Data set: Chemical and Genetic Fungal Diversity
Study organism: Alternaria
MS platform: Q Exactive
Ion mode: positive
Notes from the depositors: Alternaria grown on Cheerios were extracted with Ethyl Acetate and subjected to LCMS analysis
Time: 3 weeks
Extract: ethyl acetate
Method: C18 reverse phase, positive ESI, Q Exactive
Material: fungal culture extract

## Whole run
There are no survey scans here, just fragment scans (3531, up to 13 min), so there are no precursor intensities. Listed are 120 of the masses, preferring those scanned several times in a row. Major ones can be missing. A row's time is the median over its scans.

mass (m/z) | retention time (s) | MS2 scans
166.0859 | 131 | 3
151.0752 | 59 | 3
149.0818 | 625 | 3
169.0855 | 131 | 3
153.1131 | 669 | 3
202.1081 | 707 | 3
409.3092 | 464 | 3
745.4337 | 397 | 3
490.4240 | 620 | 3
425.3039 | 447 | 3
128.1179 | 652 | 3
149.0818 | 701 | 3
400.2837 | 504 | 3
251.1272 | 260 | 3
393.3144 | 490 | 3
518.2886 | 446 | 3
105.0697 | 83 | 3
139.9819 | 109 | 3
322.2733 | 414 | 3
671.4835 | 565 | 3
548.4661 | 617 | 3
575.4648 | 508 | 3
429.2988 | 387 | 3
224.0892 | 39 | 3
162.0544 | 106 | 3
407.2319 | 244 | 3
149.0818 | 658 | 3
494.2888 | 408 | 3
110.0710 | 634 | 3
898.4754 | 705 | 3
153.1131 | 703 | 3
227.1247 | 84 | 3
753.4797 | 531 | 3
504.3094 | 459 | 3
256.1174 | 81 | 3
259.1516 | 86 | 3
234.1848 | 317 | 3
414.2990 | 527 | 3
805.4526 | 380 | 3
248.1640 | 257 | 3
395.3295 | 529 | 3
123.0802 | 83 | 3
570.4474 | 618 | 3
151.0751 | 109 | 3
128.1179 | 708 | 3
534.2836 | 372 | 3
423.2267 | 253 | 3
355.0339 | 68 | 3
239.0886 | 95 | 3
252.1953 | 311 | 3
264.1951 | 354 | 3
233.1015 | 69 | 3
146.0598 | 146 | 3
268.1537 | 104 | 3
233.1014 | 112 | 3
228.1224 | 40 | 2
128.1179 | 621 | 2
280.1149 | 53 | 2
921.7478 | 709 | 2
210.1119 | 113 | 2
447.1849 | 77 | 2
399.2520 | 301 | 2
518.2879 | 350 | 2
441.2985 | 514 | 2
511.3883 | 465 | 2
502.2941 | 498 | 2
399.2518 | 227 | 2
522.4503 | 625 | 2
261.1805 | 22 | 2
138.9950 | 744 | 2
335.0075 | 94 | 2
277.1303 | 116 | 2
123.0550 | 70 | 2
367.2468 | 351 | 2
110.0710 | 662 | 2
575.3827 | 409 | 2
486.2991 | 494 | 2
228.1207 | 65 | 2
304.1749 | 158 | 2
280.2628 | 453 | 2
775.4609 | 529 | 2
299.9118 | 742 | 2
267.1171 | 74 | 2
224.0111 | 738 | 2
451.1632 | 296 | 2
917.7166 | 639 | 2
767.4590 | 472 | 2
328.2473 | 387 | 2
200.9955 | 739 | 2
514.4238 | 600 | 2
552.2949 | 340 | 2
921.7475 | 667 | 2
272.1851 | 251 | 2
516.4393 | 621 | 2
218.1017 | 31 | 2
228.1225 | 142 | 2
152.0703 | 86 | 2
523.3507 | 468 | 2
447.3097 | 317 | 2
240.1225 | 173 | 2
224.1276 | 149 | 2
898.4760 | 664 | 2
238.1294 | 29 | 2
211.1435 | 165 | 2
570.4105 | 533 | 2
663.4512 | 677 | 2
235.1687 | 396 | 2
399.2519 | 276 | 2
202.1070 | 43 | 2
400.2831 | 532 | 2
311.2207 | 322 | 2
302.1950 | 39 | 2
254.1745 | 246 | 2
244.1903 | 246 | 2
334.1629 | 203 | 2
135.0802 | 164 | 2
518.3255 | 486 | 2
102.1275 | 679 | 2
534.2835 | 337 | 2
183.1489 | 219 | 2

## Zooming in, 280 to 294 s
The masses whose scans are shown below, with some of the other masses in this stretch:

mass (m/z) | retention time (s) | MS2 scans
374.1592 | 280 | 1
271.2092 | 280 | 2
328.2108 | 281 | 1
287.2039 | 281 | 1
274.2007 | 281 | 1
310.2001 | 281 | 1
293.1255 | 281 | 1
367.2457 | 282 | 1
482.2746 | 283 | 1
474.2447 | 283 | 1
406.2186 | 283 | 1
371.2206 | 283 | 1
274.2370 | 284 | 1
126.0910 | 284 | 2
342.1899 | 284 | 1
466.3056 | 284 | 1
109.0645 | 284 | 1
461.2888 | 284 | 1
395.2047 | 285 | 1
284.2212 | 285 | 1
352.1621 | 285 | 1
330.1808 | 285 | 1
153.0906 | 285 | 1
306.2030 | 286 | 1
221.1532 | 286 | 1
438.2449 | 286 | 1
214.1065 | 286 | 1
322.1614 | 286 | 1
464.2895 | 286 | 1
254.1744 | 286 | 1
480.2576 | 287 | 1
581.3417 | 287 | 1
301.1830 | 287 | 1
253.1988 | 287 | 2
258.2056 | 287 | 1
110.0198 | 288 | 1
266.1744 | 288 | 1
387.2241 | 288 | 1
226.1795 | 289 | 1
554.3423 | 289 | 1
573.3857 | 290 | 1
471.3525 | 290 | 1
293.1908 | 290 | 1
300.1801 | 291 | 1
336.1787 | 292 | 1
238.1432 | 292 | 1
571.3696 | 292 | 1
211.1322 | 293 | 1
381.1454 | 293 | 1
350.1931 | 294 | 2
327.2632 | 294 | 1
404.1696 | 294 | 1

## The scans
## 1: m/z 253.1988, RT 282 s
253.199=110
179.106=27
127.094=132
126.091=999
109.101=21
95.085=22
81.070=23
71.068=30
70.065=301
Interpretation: Tentative composition C15H26NO2+. What was isolated is the M+1 isotope of that ion.

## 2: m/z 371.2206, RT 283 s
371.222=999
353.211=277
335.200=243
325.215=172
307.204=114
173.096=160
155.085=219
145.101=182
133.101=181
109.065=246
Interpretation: Neutral losses: H2O to 353.211, 2 H2O to 335.200, CH2O2 to 325.215, CH2O2 + H2O to 307.204. Low-mass fragments fit 155.085 C12H11+, 145.101 C11H13+, 133.101 C10H13+, 109.065 C7H9O+.

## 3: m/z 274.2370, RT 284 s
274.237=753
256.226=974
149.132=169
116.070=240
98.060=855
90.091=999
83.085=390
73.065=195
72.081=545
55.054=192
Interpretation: Level 3: related to the [M+H]+ ion of 3-hydroxytridecanoyl alanine, CCCCCCCCCCC(O)CC(=O)NC(C)C(=O)O, with -CO (-27.9949 Da). Likely C15H31NO3, observed as [M+H]+. The scaffold is a hypothesis.
Peaks:
  55.054: C4H7+
  72.081: C4H10N+
  83.085: C6H11+
  90.091: C4H12NO+
  98.060: C5H8NO+
  116.070: C5H10NO2+
  149.132: C11H17+
  256.226: C15H30NO2+ loss of H2O
  274.237: precursor

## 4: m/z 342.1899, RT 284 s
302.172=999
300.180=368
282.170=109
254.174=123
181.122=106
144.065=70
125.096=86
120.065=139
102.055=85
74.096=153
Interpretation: Tentative composition C17H28NO6+.
Peaks:
  74.096: C4H12N+
  102.055: C4H8NO2+
  120.065: C4H10NO3+
  125.096: C8H13O+
  144.065: C6H10NO3+
  181.122: C11H17O2+
  254.174: C14H24NO3+ loss of C3H4O3
  282.170: C15H24NO4+ loss of C2H4O2
  300.180: C15H26NO5+ loss of C2H2O

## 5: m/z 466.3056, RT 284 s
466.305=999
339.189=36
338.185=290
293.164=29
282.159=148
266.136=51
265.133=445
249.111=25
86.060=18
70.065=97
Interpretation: Ranked ion formulas (unconfirmed): C28H40N3O3+, score 0.37. Low-mass fragments fit 70.065 C4H8N+. Commonly read as 70.065 (proline immonium), though other structures fit.

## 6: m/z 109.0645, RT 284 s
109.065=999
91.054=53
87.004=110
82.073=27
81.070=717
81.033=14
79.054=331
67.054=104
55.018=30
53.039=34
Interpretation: The ion is C7H9O+.
Peaks:
  53.039: C4H5+ loss of C3H4O
  55.018: C3H3O+ loss of C4H6
  67.054: C5H7+ loss of C2H2O
  79.054: C6H7+ loss of CH2O
  81.070: C6H9+ loss of CO
  91.054: C7H7+ loss of H2O
  109.065: precursor

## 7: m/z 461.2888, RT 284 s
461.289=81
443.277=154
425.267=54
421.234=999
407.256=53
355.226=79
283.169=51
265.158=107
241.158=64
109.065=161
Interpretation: The ion is C27H41O6+. A better scan would help confirm this. Some main peaks are unassigned, so the spectrum may be mixed.

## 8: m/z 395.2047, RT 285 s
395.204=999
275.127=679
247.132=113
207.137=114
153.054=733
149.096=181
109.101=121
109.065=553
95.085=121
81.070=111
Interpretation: Low-mass fragments fit 153.054 C8H9O3+, 149.096 C10H13O+, 109.101 C8H13+, 109.065 C7H9O+, 95.085 C7H11+, 81.070 C6H9+.

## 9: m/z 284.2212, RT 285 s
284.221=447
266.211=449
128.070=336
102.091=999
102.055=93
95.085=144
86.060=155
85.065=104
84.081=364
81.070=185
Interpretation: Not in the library, but it fragments like 1-[2-(hydroxymethyl)pyrrolidin-1-yl]-2-methyldec-8-ene-1,3-dione (CC=CCCCCC(=O)C(C)C(=O)N1CCCC1CO) offset by +2.0157 = +H2. Formula C16H29NO3, [M+H]+. The scaffold is a hypothesis.
Peaks:
  81.070: C6H9+
  84.081: C5H10N+
  85.065: C5H9O+
  95.085: C7H11+
  102.091: C5H12NO+
  128.070: C6H10NO2+
  266.211: C16H28NO2+ loss of H2O
  284.221: precursor

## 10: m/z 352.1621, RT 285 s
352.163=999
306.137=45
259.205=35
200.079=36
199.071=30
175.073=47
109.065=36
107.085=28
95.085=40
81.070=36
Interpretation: Low-mass fragments fit 109.065 C7H9O+, 107.085 C8H11+, 95.085 C7H11+, 81.070 C6H9+.

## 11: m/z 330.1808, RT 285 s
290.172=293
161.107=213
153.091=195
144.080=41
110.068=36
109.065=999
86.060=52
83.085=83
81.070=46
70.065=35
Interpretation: Ranked ion formulas (unconfirmed): C18H24N3O3+, score 0.16. Low-mass fragments fit 161.107 C10H13N2+, 109.065 C7H9O+, 86.060 C4H8NO+, 83.085 C6H11+.

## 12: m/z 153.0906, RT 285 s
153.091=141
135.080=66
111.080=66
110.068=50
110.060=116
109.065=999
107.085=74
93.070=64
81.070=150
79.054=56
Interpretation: The ion is C9H13O2+.
Peaks:
  79.054: C6H7+ loss of C3H6O2
  81.070: C6H9+ loss of C3H4O2
  93.070: C7H9+ loss of C2H4O2
  107.085: C8H11+ loss of CH2O2
  109.065: C7H9O+ loss of C2H4O
  111.080: C7H11O+ loss of C2H2O
  135.080: C9H11O+ loss of H2O
  153.091: precursor

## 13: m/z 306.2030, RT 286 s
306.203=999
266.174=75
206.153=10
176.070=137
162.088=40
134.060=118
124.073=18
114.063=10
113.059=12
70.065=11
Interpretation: Comes out with scan 9, and the two masses fit one molecule, C16H29NO3, as [M+H]+ there and [M+Na]+ here. That would make the ion C16H29NNaO3+.

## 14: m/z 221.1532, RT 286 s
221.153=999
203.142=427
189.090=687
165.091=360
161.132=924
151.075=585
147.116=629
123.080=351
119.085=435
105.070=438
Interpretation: The ion is C14H21O2+.
Peaks:
  105.070: C8H9+
  119.085: C9H11+
  123.080: C8H11O+ loss of C6H10O
  147.116: C11H15+ loss of C3H6O2
  151.075: C9H11O2+ loss of C5H10
  161.132: C12H17+ loss of C2H4O2
  165.091: C10H13O2+ loss of C4H8
  203.142: C14H19O+ loss of H2O
  221.153: precursor

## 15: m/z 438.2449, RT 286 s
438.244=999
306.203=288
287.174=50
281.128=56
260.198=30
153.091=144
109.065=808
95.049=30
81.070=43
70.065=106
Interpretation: Tentative composition C21H37NNaO7+. A better scan would help confirm this.
Peaks:
  70.065: C4H8N+
  81.070: C6H9+
  109.065: C7H9O+
  153.091: C9H13O2+
  306.203: C16H29NNaO3+
  438.244: precursor

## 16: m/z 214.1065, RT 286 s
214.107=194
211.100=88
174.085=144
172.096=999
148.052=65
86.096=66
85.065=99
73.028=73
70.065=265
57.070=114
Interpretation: The ion is C10H16NO4+.
Peaks:
  57.070: C4H9+
  70.065: C4H8N+
  73.028: C3H5O2+
  85.065: C5H9O+
  86.096: C5H12N+
  172.096: C8H14NO3+ loss of C2H2O
  214.107: precursor

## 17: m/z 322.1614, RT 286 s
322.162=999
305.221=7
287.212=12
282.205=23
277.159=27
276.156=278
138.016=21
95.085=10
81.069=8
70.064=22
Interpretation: Likely formula C15H25NO5 ([M+Na]+, ion C15H25NNaO5+). Another ion of the same compound would help confirm this.
Peaks:
  70.064: C4H8N+
  138.016: C4H5NNaO3+
  276.156: C14H23NNaO3+ loss of CH2O2
  322.162: precursor

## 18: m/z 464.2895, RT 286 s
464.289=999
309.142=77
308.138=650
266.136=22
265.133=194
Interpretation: Ranked ion formulas (unconfirmed): C28H38N3O3+, score 0.87. Top candidate: [M+H]+ of C28H37N3O3. If C28H38N3O3+: assigned ions: 308.138 C18H18N3O2+, 265.133 C17H17N2O+.

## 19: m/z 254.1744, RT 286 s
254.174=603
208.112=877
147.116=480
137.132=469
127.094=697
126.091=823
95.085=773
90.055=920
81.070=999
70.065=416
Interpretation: The ion is C14H24NO3+.
Peaks:
  70.065: C4H8N+
  81.070: C6H9+
  90.055: C3H8NO2+
  95.085: C7H11+
  126.091: C7H12NO+
  137.132: C10H17+
  147.116: C11H15+
  254.174: precursor

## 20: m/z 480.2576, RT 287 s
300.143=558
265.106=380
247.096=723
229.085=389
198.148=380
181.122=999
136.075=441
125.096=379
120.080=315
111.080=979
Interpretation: The ion is C25H38NO8+.
Peaks:
  111.080: C7H11O+
  120.080: C8H10N+
  125.096: C8H13O+
  136.075: C8H10NO+
  181.122: C11H17O2+
  198.148: C11H20NO2+
  229.085: C14H13O3+
  247.096: C14H15O4+
  265.106: C14H17O5+
  300.143: C14H22NO6+

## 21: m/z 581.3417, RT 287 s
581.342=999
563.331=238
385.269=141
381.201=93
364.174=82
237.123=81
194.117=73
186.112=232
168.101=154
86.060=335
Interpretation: Tentative composition C30H49N2O9+.
Peaks:
  86.060: C4H8NO+
  168.101: C9H14NO2+
  186.112: C9H16NO3+
  194.117: C11H16NO2+
  237.123: C12H17N2O3+
  364.174: C19H26NO6+
  381.201: C19H29N2O6+
  385.269: C20H37N2O5+
  563.331: C30H47N2O8+ loss of H2O
  581.342: precursor

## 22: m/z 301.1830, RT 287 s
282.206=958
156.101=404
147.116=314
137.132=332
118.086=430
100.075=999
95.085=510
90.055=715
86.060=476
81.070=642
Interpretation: Tentative composition C15H26NO5+. What was isolated is the M+1 isotope of that ion.

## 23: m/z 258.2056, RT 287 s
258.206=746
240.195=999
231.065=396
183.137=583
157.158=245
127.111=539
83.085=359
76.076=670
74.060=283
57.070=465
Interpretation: The ion is C14H28NO3+.
Peaks:
  57.070: C4H9+
  74.060: C3H8NO+
  76.076: C3H10NO+
  83.085: C6H11+
  127.111: C8H15O+
  157.158: C10H21O+
  183.137: C11H19O2+ loss of C3H9NO
  240.195: C14H26NO2+ loss of H2O
  258.206: precursor

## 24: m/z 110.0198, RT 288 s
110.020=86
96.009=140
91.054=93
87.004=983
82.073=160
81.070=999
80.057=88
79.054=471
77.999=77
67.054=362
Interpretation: Unassigned.

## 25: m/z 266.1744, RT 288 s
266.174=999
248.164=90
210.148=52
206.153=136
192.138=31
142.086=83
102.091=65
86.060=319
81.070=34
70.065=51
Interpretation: The ion is C15H24NO3+.
Peaks:
  70.065: C4H8N+
  81.070: C6H9+
  86.060: C4H8NO+
  102.091: C5H12NO+
  142.086: C7H12NO2+
  192.138: C12H18NO+ loss of C3H6O2
  206.153: C13H20NO+ loss of C2H4O2
  210.148: C12H20NO2+ loss of C3H4O
  248.164: C15H22NO2+ loss of H2O
  266.174: precursor

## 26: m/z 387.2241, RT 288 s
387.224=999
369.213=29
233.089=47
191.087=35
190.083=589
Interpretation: Ranked ion formulas (unconfirmed): C20H32N2NaO4+, score 0.10.

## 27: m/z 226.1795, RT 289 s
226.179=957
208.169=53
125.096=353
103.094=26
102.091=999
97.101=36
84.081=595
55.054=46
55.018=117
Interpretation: Likely formula C13H23NO2 ([M+H]+, ion C13H24NO2+).
Peaks:
  55.018: C3H3O+
  55.054: C4H7+
  84.081: C5H10N+
  102.091: C5H12NO+
  125.096: C8H13O+
  208.169: C13H22NO+ loss of H2O
  226.179: precursor

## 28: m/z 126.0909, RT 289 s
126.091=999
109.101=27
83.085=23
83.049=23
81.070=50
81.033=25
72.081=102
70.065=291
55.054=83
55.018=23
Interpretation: The ion is C7H12NO+.
Peaks:
  55.018: C3H3O+ loss of C4H9N
  55.054: C4H7+ loss of C3H5NO
  70.065: C4H8N+ loss of C3H4O
  72.081: C4H10N+ loss of C3H2O
  81.033: C5H5O+ loss of C2H7N
  81.070: C6H9+ loss of CH3NO
  83.049: C5H7O+ loss of C2H5N
  83.085: C6H11+ loss of HNCO
  126.091: precursor

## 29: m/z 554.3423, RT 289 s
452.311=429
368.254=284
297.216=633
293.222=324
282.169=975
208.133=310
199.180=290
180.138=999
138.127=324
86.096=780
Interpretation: Ranked ion formulas (unconfirmed): C28H48N3O8+, score 0.22. Low-mass fragments fit 138.127 C9H16N+, 86.096 C5H12N+. Commonly read as 86.096 (leucine or isoleucine immonium), though other structures fit.

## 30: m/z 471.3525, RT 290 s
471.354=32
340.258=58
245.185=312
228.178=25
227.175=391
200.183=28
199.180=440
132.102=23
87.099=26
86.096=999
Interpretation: Likely formula C24H46N4O5 ([M+H]+, ion C24H47N4O5+).
Peaks:
  86.096: C5H12N+
  199.180: C11H23N2O+
  227.175: C12H23N2O2+
  245.185: C12H25N2O3+
  340.258: C18H34N3O3+
  471.354: precursor

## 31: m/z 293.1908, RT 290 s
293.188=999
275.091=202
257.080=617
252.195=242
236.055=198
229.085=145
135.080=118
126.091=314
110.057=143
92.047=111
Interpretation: Low-mass fragments fit 135.080 C9H11O+.

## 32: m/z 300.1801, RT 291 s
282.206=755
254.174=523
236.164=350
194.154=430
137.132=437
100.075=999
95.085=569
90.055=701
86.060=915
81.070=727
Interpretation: Comes out with scan 17, and the two masses fit one molecule, C15H25NO5, as [M+Na]+ there and [M+H]+ here. That would make the ion C15H26NO5+.
Peaks:
  81.070: C6H9+
  86.060: C4H8NO+
  90.055: C3H8NO2+
  95.085: C7H11+
  100.075: C5H10NO+
  137.132: C10H17+
  194.154: C12H20NO+
  236.164: C14H22NO2+ loss of CH2O2 + H2O
  254.174: C14H24NO3+ loss of CH2O2

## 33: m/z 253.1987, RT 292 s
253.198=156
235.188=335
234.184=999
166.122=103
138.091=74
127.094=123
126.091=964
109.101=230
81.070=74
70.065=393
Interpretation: Tentative composition C15H26NO2+. What was isolated is the M+1 isotope of that ion.

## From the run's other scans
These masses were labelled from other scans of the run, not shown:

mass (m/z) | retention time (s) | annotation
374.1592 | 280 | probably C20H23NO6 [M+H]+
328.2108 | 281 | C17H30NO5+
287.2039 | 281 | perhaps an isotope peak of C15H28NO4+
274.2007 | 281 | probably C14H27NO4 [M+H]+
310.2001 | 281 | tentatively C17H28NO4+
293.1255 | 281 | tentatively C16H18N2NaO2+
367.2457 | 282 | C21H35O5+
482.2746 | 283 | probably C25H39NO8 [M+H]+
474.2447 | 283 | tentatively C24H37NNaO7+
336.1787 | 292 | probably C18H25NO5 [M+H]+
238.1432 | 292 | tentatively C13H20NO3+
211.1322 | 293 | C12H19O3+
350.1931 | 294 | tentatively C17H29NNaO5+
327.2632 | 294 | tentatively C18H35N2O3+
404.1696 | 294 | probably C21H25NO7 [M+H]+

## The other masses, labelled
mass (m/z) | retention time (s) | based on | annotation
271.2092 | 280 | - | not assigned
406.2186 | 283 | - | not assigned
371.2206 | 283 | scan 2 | not assigned
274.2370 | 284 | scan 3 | probably C15H31NO3 [M+H]+
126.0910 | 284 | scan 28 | C7H12NO+
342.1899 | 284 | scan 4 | tentatively C17H28NO6+
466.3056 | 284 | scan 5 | not assigned
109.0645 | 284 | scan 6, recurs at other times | C7H9O+ (perhaps background, or a peak's tail)
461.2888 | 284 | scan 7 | probably C27H41O6+ (the spectrum may be mixed)
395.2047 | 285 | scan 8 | not assigned
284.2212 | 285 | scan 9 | probably C16H29NO3 [M+H]+
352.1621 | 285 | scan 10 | not assigned
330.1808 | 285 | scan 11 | not assigned
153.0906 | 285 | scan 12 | C9H13O2+
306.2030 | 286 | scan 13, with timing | probably [M+Na]+ of the molecule that gives 284.2212 (C16H29NO3)
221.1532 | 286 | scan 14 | C14H21O2+
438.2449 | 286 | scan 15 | tentatively C21H37NNaO7+
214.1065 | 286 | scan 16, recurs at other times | C10H16NO4+ (perhaps background, or a peak's tail)
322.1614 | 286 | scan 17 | probably C15H25NO5 [M+Na]+
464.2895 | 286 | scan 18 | not assigned
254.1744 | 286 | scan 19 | C14H24NO3+
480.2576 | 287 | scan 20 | C25H38NO8+
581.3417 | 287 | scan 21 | tentatively C30H49N2O9+
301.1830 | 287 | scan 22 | perhaps an isotope peak of C15H26NO5+
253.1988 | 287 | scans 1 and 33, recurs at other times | perhaps an isotope peak of C15H26NO2+ (perhaps background, or a peak's tail)
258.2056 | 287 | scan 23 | C14H28NO3+
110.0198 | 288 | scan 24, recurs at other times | not assigned (perhaps background, or a peak's tail)
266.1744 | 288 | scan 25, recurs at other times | C15H24NO3+ (perhaps background, or a peak's tail)
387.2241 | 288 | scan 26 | not assigned
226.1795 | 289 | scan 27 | probably C13H23NO2 [M+H]+
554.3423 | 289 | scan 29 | not assigned
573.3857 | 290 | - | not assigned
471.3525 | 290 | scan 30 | probably C24H46N4O5 [M+H]+
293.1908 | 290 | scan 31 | not assigned
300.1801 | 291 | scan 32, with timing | probably [M+H]+ of the molecule that gives 322.1614 (C15H25NO5)
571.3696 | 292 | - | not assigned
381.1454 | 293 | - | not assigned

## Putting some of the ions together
- At 285 s, 2 masses probably come from one molecule, C16H29NO3: 284.2212 [M+H]+ and 306.2030 [M+Na]+.
- At 286 s, 2 masses probably come from one molecule, C15H25NO5: 322.1614 [M+Na]+ and 300.1801 [M+H]+.